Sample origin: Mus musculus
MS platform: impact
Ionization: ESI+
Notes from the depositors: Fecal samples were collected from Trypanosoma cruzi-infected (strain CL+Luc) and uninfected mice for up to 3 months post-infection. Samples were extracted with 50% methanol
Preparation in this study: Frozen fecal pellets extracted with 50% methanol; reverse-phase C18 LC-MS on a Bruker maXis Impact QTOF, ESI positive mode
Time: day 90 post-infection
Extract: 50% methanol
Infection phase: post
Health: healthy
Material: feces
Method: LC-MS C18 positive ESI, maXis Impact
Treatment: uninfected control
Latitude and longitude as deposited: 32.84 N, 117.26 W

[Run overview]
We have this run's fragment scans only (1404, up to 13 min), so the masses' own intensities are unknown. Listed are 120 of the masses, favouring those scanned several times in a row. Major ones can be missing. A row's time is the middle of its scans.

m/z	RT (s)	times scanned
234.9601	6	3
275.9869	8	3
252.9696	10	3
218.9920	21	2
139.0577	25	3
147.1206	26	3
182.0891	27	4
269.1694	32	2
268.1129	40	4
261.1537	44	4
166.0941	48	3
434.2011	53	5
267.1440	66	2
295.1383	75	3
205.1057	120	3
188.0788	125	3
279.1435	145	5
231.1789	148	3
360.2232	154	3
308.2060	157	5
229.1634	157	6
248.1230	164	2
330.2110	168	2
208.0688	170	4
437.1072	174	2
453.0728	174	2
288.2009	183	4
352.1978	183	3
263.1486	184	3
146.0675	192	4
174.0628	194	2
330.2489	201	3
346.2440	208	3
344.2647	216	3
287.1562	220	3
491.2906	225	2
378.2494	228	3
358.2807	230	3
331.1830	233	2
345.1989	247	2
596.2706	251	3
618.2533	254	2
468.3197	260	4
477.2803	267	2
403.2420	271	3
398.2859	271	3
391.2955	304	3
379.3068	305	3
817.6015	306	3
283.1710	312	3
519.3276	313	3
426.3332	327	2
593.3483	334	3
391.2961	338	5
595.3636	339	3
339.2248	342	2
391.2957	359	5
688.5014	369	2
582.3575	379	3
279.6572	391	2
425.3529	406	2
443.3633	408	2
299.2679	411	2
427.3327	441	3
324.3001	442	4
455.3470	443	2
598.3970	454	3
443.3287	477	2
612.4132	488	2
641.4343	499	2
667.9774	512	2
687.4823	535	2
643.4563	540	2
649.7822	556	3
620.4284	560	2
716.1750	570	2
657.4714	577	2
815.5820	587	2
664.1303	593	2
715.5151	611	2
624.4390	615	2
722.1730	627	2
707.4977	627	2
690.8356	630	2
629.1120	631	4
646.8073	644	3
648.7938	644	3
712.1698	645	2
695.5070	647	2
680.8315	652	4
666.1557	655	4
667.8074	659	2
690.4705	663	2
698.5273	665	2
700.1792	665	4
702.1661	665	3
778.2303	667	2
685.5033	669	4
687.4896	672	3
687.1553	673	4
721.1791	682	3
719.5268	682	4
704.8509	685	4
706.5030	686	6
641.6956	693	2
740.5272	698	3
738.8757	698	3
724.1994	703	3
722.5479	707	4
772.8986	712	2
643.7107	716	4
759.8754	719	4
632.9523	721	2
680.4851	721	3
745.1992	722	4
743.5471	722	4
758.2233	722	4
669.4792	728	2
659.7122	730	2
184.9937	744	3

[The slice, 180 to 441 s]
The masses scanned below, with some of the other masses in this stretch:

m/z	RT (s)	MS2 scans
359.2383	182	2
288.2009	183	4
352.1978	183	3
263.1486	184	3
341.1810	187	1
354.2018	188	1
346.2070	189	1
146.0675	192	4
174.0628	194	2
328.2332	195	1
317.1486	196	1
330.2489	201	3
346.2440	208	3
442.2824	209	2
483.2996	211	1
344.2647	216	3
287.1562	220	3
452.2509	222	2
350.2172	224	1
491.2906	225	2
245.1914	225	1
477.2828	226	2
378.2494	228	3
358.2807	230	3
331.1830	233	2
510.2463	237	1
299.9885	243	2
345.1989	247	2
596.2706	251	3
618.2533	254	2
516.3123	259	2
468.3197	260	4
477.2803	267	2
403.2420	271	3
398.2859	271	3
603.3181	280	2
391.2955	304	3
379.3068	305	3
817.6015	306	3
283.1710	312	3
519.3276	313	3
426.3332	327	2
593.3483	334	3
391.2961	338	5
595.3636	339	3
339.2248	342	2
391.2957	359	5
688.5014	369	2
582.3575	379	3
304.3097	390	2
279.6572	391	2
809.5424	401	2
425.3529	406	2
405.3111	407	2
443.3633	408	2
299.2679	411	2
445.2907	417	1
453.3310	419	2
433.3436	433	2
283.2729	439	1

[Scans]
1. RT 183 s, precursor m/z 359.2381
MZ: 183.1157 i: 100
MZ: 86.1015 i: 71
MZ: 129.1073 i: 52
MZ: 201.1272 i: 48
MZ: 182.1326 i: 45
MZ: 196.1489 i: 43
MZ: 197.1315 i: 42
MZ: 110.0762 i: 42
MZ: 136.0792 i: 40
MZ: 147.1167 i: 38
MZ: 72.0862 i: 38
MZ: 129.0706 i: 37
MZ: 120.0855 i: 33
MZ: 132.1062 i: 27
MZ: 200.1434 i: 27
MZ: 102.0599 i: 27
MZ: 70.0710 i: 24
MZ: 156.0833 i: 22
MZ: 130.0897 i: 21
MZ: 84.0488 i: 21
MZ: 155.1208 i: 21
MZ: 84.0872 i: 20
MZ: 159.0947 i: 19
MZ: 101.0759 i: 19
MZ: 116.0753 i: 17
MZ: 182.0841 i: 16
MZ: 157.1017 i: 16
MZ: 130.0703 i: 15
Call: Unassigned.

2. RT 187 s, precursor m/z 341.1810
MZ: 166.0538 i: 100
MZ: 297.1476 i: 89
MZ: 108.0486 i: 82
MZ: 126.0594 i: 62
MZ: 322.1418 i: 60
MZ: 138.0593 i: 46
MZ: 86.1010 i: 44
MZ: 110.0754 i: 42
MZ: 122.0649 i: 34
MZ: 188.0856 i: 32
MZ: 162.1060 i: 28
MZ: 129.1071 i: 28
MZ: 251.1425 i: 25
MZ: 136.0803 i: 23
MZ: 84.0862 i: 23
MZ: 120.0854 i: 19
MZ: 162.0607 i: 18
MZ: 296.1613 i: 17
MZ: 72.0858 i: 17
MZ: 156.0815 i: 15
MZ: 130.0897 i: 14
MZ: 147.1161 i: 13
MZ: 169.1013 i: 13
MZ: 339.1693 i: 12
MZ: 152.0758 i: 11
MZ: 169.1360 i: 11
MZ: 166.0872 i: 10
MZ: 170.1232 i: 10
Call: Precursor loses CH3NO to 296.1613.

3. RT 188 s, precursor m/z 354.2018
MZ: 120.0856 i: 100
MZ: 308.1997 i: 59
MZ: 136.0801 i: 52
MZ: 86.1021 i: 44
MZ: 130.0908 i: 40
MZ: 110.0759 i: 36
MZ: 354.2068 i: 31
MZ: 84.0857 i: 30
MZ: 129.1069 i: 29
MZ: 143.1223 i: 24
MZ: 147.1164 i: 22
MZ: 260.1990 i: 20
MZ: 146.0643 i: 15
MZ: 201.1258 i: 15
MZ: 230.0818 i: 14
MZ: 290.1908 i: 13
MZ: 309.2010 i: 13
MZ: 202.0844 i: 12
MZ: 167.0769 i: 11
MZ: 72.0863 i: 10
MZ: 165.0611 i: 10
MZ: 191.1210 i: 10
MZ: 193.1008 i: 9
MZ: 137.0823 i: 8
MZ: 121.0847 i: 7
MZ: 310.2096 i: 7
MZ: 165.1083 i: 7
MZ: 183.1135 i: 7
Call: Ion formula probably C15H29N3NaO5+. This ion alone may not settle the call. Some main peaks are unassigned, so the spectrum may be mixed.

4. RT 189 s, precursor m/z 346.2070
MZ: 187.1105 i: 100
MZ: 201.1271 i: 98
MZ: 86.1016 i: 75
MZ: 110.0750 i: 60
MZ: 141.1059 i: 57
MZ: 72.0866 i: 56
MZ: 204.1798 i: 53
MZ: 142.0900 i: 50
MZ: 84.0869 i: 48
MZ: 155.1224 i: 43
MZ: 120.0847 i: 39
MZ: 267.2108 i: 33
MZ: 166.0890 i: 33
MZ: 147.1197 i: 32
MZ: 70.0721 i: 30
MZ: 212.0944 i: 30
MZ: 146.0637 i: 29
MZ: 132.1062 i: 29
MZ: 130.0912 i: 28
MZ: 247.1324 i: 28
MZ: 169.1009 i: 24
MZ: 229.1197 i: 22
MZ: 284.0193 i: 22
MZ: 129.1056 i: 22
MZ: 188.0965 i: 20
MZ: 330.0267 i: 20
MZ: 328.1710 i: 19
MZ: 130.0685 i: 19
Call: No annotation.

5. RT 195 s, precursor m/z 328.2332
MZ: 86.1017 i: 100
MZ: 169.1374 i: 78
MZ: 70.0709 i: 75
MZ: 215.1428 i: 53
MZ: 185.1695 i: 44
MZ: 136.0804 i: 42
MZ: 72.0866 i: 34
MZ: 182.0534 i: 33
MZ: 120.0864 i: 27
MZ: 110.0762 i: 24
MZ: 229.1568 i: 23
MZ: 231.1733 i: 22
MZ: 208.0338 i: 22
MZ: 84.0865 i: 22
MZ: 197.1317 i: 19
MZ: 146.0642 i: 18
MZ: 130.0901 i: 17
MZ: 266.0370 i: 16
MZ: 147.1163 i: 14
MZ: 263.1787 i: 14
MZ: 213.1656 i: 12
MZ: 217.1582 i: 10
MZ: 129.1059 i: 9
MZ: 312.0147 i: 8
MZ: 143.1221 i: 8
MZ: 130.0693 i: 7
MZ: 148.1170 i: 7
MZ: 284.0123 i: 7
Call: Ion formula probably C14H34NO7+. This spectrum alone may not be enough to confirm it. Some main peaks are unassigned, so the spectrum may be mixed.

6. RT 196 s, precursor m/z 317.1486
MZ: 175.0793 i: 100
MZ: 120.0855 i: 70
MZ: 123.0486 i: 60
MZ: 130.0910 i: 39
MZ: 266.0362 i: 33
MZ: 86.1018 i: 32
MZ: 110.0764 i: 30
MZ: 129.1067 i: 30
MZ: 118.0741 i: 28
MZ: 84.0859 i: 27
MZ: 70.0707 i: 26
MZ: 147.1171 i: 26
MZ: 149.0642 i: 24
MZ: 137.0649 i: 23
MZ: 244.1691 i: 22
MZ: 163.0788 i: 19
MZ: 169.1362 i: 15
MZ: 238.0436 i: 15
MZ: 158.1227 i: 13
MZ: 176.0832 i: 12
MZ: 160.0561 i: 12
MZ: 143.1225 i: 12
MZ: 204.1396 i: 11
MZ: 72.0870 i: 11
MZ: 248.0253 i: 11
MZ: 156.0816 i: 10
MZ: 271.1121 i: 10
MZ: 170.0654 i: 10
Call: Ion formula probably C15H22N2NaO4+. This ion alone may not settle the call. Some main peaks are unassigned, so the spectrum may be mixed.

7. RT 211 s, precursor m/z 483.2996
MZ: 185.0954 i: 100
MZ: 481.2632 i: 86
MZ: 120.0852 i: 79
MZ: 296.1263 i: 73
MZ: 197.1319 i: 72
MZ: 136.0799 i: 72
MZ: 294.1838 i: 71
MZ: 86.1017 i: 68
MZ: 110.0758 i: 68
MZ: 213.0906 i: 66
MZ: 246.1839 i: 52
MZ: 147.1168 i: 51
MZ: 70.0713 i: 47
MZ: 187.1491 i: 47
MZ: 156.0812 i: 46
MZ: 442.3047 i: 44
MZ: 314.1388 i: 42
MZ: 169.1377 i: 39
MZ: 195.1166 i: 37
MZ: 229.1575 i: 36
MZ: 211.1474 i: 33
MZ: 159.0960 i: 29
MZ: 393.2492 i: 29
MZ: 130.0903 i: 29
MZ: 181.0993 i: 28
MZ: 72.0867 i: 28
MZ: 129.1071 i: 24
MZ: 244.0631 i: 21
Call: Ion formula probably C27H39N4O4+. This ion alone may not settle the call. Confidence 0.75.
Peak assignments:
  147.1168: C11H15+
  156.0812: C11H10N+
  181.0993: C9H13N2O2+
  187.1491: C14H19+
  195.1166: C15H15+
  197.1319: C15H17+
  211.1474: C16H19+
  229.1575: C11H21N2O3+
  244.0631: C13H10NO4+
  246.1839: C11H24N3O3+
  294.1838: C15H24N3O3+ loss of C12H15NO
  314.1388: C18H20NO4+ loss of C9H19N3
  393.2492: C20H33N4O4+ loss of C7H6

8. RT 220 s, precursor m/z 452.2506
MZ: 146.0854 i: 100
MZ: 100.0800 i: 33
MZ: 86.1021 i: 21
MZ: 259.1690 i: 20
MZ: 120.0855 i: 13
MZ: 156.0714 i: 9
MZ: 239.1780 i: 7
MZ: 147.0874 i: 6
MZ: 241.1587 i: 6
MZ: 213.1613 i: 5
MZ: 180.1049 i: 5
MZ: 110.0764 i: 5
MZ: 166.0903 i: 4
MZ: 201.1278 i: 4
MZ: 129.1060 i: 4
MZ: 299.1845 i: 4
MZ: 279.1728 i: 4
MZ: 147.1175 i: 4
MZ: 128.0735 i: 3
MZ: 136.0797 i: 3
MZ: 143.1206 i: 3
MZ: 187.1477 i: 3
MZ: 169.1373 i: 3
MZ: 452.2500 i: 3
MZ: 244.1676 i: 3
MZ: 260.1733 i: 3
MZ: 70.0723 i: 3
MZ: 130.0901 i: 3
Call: Ion formula probably C20H38NO10+. This spectrum alone may not be enough to confirm it. Some main peaks are unassigned, so the spectrum may be mixed.

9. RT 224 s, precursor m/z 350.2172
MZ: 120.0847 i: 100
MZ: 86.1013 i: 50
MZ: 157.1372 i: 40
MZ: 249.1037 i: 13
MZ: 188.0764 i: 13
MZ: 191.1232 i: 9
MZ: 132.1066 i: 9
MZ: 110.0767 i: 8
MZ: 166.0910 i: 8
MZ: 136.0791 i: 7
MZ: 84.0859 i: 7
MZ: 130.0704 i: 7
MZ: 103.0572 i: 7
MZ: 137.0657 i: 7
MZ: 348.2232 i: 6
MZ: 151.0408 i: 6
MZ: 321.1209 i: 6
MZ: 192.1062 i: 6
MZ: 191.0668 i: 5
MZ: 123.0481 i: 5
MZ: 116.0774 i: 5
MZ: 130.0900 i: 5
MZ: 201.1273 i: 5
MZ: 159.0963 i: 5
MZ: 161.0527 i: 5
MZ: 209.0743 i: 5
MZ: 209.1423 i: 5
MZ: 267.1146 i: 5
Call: Ion formula probably C20H32NO2S+. A better scan would help confirm this. Confidence 0.74.
Peak assignments:
  103.0572: C5H11S+
  120.0847: C5H14NS+
  123.0481: C4H11O2S+
  130.0704: C6H12NS+
  136.0791: C5H14NOS+
  166.0910: C6H16NO2S+ loss of C14H16
  188.0764: C8H14NO2S+ loss of C12H18
  192.1062: C8H18NO2S+ loss of C12H14
  201.1273: C14H17O+ loss of C6H15NOS

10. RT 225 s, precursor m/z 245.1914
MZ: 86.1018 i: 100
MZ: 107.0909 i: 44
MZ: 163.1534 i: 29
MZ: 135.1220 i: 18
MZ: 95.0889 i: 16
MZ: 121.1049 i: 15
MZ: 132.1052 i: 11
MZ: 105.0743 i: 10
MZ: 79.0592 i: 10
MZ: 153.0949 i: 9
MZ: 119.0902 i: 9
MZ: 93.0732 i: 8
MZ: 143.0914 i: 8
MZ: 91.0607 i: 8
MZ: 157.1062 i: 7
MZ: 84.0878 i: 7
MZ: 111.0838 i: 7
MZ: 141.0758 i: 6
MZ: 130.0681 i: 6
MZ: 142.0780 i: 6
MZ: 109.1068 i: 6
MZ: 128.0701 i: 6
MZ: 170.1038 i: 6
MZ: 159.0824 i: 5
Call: Ion formula probably C17H25O+. Possibly formed in the source. Some main peaks are unassigned, so the spectrum may be mixed.

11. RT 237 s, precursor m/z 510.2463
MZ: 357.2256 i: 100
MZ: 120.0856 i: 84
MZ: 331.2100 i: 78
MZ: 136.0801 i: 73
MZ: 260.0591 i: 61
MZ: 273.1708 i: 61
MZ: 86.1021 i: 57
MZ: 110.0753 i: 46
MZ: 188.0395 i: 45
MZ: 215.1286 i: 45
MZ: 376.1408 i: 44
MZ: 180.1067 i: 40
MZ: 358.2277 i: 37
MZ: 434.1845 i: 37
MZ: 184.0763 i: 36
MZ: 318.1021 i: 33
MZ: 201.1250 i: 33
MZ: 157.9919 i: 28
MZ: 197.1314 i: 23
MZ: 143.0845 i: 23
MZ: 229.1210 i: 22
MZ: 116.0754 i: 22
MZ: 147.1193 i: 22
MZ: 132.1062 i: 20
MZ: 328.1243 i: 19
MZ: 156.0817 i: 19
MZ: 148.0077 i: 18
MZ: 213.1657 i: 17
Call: Unknown.

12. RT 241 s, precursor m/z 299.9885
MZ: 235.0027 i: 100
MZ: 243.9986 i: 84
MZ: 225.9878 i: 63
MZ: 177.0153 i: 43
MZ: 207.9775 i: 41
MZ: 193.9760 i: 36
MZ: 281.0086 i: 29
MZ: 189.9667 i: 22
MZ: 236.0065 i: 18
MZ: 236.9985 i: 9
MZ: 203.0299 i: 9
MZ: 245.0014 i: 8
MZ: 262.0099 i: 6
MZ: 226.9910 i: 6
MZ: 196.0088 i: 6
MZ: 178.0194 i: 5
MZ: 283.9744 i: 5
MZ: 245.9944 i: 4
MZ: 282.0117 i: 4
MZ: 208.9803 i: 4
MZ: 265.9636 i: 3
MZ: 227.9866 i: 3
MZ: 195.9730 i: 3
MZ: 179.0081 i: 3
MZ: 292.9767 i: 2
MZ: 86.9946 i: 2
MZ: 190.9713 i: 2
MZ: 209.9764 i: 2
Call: Reads as metal adduct ion. Confidence 0.70.

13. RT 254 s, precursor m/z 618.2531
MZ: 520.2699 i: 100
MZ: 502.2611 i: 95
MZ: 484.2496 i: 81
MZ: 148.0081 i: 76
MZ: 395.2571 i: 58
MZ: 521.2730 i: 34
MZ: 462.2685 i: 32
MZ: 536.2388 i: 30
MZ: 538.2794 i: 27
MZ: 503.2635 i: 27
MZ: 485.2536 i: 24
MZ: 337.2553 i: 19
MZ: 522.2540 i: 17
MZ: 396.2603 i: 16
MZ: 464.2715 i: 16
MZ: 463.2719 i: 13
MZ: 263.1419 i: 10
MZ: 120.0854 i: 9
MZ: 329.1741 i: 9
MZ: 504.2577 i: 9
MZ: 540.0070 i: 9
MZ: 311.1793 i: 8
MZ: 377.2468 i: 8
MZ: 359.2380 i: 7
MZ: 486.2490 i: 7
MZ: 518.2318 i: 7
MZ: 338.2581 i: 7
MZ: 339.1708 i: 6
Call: Ion formula probably C26H46NNaO10PS+. Confidence 0.56.
Peak assignments:
  120.0854: C5H14NS+
Chance of each structure for C26H46NO10PS [M+Na]+:
  CC(CCC(=O)NCCS(=O)(=O)O)C1CCC2C3C(O)CC4CC(OP(=O)(O)O)CCC4(C)C3CC(O)C12C 17%
  other 83%

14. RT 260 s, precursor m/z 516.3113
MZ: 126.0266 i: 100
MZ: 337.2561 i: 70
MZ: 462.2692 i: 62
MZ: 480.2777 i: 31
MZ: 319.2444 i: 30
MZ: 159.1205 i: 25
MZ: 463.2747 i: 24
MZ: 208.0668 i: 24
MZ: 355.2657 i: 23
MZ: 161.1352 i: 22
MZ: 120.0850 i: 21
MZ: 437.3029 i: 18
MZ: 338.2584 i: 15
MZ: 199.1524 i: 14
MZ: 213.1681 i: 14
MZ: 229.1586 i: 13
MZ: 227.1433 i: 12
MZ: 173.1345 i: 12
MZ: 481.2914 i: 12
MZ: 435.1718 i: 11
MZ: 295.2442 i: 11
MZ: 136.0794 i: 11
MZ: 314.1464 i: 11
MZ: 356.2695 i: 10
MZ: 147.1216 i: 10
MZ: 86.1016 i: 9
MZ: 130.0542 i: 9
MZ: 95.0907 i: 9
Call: Tentative formulas, best first: C25H46N3O6S+ 0.08.

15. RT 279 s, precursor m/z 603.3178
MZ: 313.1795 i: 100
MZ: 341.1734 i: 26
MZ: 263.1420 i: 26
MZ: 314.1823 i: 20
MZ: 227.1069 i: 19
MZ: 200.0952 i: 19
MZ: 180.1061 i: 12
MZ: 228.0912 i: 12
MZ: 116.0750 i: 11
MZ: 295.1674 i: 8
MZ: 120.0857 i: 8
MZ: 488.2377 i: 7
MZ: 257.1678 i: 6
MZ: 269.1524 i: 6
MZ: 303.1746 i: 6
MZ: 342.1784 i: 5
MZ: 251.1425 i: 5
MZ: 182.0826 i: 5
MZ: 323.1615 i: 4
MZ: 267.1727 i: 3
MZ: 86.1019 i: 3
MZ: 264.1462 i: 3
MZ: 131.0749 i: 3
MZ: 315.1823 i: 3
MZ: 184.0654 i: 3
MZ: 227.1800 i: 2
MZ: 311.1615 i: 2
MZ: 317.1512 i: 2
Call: Ion formula probably C34H43N4O6+. A better scan would help confirm this. Confidence 0.72.
Peak assignments:
  182.0826: C9H12NO3+
  227.1069: C15H15O2+
  257.1678: C16H21N2O+
  263.1420: C14H19N2O3+
  269.1524: C13H21N2O4+
  295.1674: C15H23N2O4+
  341.1734: C16H25N2O6+
  488.2377: C32H30N3O2+

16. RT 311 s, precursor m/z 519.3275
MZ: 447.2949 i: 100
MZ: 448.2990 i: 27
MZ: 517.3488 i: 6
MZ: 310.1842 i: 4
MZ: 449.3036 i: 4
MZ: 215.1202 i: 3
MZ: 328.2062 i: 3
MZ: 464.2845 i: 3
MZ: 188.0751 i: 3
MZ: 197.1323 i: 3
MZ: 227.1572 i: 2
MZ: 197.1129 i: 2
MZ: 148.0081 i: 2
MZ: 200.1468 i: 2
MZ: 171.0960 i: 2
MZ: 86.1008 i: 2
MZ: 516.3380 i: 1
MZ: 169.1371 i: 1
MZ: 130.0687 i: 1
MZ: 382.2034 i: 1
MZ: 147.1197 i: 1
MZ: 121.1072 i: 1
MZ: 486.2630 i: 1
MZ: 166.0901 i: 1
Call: Tentative formulas, best first: C29H47N2O4S+ 0.16.

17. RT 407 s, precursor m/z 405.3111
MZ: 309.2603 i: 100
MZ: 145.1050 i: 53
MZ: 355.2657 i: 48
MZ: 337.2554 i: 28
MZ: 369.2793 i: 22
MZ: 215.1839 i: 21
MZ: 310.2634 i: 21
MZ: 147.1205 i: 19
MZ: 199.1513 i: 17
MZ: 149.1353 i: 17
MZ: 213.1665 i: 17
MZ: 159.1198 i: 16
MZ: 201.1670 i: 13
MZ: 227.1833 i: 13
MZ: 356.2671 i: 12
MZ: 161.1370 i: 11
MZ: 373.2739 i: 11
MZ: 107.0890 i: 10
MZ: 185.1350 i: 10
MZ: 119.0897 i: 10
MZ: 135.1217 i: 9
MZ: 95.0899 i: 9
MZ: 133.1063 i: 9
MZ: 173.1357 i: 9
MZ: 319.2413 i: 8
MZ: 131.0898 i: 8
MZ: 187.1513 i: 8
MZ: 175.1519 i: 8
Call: Ion formula probably C27H42NaO+. This ion alone may not settle the call. Some main peaks are unassigned, so the spectrum may be mixed.

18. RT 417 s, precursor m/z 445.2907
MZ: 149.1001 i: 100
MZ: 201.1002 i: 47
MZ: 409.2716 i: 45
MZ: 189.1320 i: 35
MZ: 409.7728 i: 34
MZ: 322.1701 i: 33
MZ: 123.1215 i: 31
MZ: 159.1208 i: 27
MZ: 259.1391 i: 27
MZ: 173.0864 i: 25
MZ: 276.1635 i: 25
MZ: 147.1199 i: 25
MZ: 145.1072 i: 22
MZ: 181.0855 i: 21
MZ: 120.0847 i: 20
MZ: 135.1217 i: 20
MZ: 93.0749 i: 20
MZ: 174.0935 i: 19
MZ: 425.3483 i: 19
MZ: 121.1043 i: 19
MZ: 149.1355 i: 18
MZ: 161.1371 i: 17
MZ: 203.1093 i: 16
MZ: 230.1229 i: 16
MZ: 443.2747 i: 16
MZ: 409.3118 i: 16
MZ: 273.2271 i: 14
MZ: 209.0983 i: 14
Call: Precursor loses HCl to 409.3118, 2 H2O to 409.2716.

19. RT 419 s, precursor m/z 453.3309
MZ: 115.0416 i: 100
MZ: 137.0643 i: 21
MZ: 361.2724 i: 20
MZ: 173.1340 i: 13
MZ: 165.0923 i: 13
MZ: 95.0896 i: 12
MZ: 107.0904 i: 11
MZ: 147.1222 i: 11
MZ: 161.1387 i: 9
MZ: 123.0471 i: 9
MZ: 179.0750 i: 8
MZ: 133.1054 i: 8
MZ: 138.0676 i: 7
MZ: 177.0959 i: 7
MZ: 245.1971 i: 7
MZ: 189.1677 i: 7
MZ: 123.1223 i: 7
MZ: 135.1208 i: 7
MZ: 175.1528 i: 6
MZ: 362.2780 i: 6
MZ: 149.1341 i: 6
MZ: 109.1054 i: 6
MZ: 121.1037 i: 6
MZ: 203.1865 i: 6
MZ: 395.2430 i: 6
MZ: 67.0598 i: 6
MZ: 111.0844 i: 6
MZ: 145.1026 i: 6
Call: Unassigned.

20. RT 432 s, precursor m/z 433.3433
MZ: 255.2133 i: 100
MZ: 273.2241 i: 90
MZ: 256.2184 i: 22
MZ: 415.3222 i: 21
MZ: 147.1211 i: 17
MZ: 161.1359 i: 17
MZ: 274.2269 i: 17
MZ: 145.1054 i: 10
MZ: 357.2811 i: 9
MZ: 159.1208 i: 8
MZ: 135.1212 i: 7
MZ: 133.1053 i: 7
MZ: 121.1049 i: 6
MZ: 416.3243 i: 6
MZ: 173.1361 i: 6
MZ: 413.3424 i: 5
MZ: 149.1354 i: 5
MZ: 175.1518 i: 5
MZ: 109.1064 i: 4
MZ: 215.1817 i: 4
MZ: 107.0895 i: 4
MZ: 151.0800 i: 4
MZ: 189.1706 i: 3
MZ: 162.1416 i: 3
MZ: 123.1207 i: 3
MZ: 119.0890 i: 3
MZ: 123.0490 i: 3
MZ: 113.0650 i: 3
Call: Tentative formulas, best first: C26H45N2O3+ 0.18.

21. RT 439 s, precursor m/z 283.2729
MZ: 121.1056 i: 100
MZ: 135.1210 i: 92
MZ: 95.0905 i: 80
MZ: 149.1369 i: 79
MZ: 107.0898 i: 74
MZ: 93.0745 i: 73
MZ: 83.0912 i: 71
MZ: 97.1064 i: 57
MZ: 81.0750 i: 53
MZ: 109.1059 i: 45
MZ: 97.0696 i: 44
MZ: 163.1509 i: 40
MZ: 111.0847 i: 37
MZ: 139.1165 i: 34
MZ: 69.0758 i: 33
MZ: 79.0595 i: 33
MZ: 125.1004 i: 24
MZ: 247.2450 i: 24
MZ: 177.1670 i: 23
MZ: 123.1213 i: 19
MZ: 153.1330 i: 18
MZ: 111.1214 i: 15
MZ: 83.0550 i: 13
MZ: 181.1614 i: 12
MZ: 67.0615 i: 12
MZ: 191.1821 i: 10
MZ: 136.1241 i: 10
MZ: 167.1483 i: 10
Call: Ion formula probably C17H35N2O+. This spectrum alone may not be enough to confirm it. Some main peaks are unassigned, so the spectrum may be mixed.

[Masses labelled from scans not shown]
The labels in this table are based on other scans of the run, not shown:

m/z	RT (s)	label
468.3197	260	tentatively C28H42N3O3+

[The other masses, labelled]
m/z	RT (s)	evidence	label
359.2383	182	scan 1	not assigned
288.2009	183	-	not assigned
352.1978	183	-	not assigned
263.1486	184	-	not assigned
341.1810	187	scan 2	not assigned
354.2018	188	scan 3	tentatively C15H29N3NaO5+ (the spectrum may be mixed)
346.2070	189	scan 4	not assigned
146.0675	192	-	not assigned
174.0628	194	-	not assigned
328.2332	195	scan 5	tentatively C14H34NO7+ (the spectrum may be mixed)
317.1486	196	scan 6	tentatively C15H22N2NaO4+ (the spectrum may be mixed)
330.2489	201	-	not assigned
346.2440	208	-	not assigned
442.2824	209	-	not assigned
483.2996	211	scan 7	tentatively C27H39N4O4+
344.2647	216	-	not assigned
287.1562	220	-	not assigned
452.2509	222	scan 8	tentatively C20H38NO10+ (the spectrum may be mixed)
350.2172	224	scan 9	tentatively C20H32NO2S+
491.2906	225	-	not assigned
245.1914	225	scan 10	tentatively C17H25O+ (the spectrum may be mixed)
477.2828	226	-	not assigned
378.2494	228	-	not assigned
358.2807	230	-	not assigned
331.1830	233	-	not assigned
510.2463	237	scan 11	not assigned
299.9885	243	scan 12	probably a metal adduct ion
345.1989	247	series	likely a PEG-type polymer or detergent, in a series 44.026 Da apart in neutral mass
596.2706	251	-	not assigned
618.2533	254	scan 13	tentatively C26H46NNaO10PS+
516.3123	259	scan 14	not assigned
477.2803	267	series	likely a PEG-type polymer or detergent, in a series 44.026 Da apart in neutral mass
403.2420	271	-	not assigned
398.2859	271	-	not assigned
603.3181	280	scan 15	tentatively C34H43N4O6+
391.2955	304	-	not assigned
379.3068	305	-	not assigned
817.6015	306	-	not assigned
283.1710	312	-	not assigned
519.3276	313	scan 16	not assigned
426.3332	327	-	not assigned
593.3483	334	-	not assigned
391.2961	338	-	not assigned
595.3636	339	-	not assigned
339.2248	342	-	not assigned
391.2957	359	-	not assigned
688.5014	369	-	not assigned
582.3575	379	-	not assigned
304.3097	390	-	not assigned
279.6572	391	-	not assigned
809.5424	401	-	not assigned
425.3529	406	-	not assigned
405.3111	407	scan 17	tentatively C27H42NaO+ (the spectrum may be mixed)
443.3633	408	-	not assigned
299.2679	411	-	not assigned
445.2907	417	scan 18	not assigned
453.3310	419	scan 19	not assigned
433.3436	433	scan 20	not assigned
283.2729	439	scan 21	tentatively C17H35N2O+ (the spectrum may be mixed)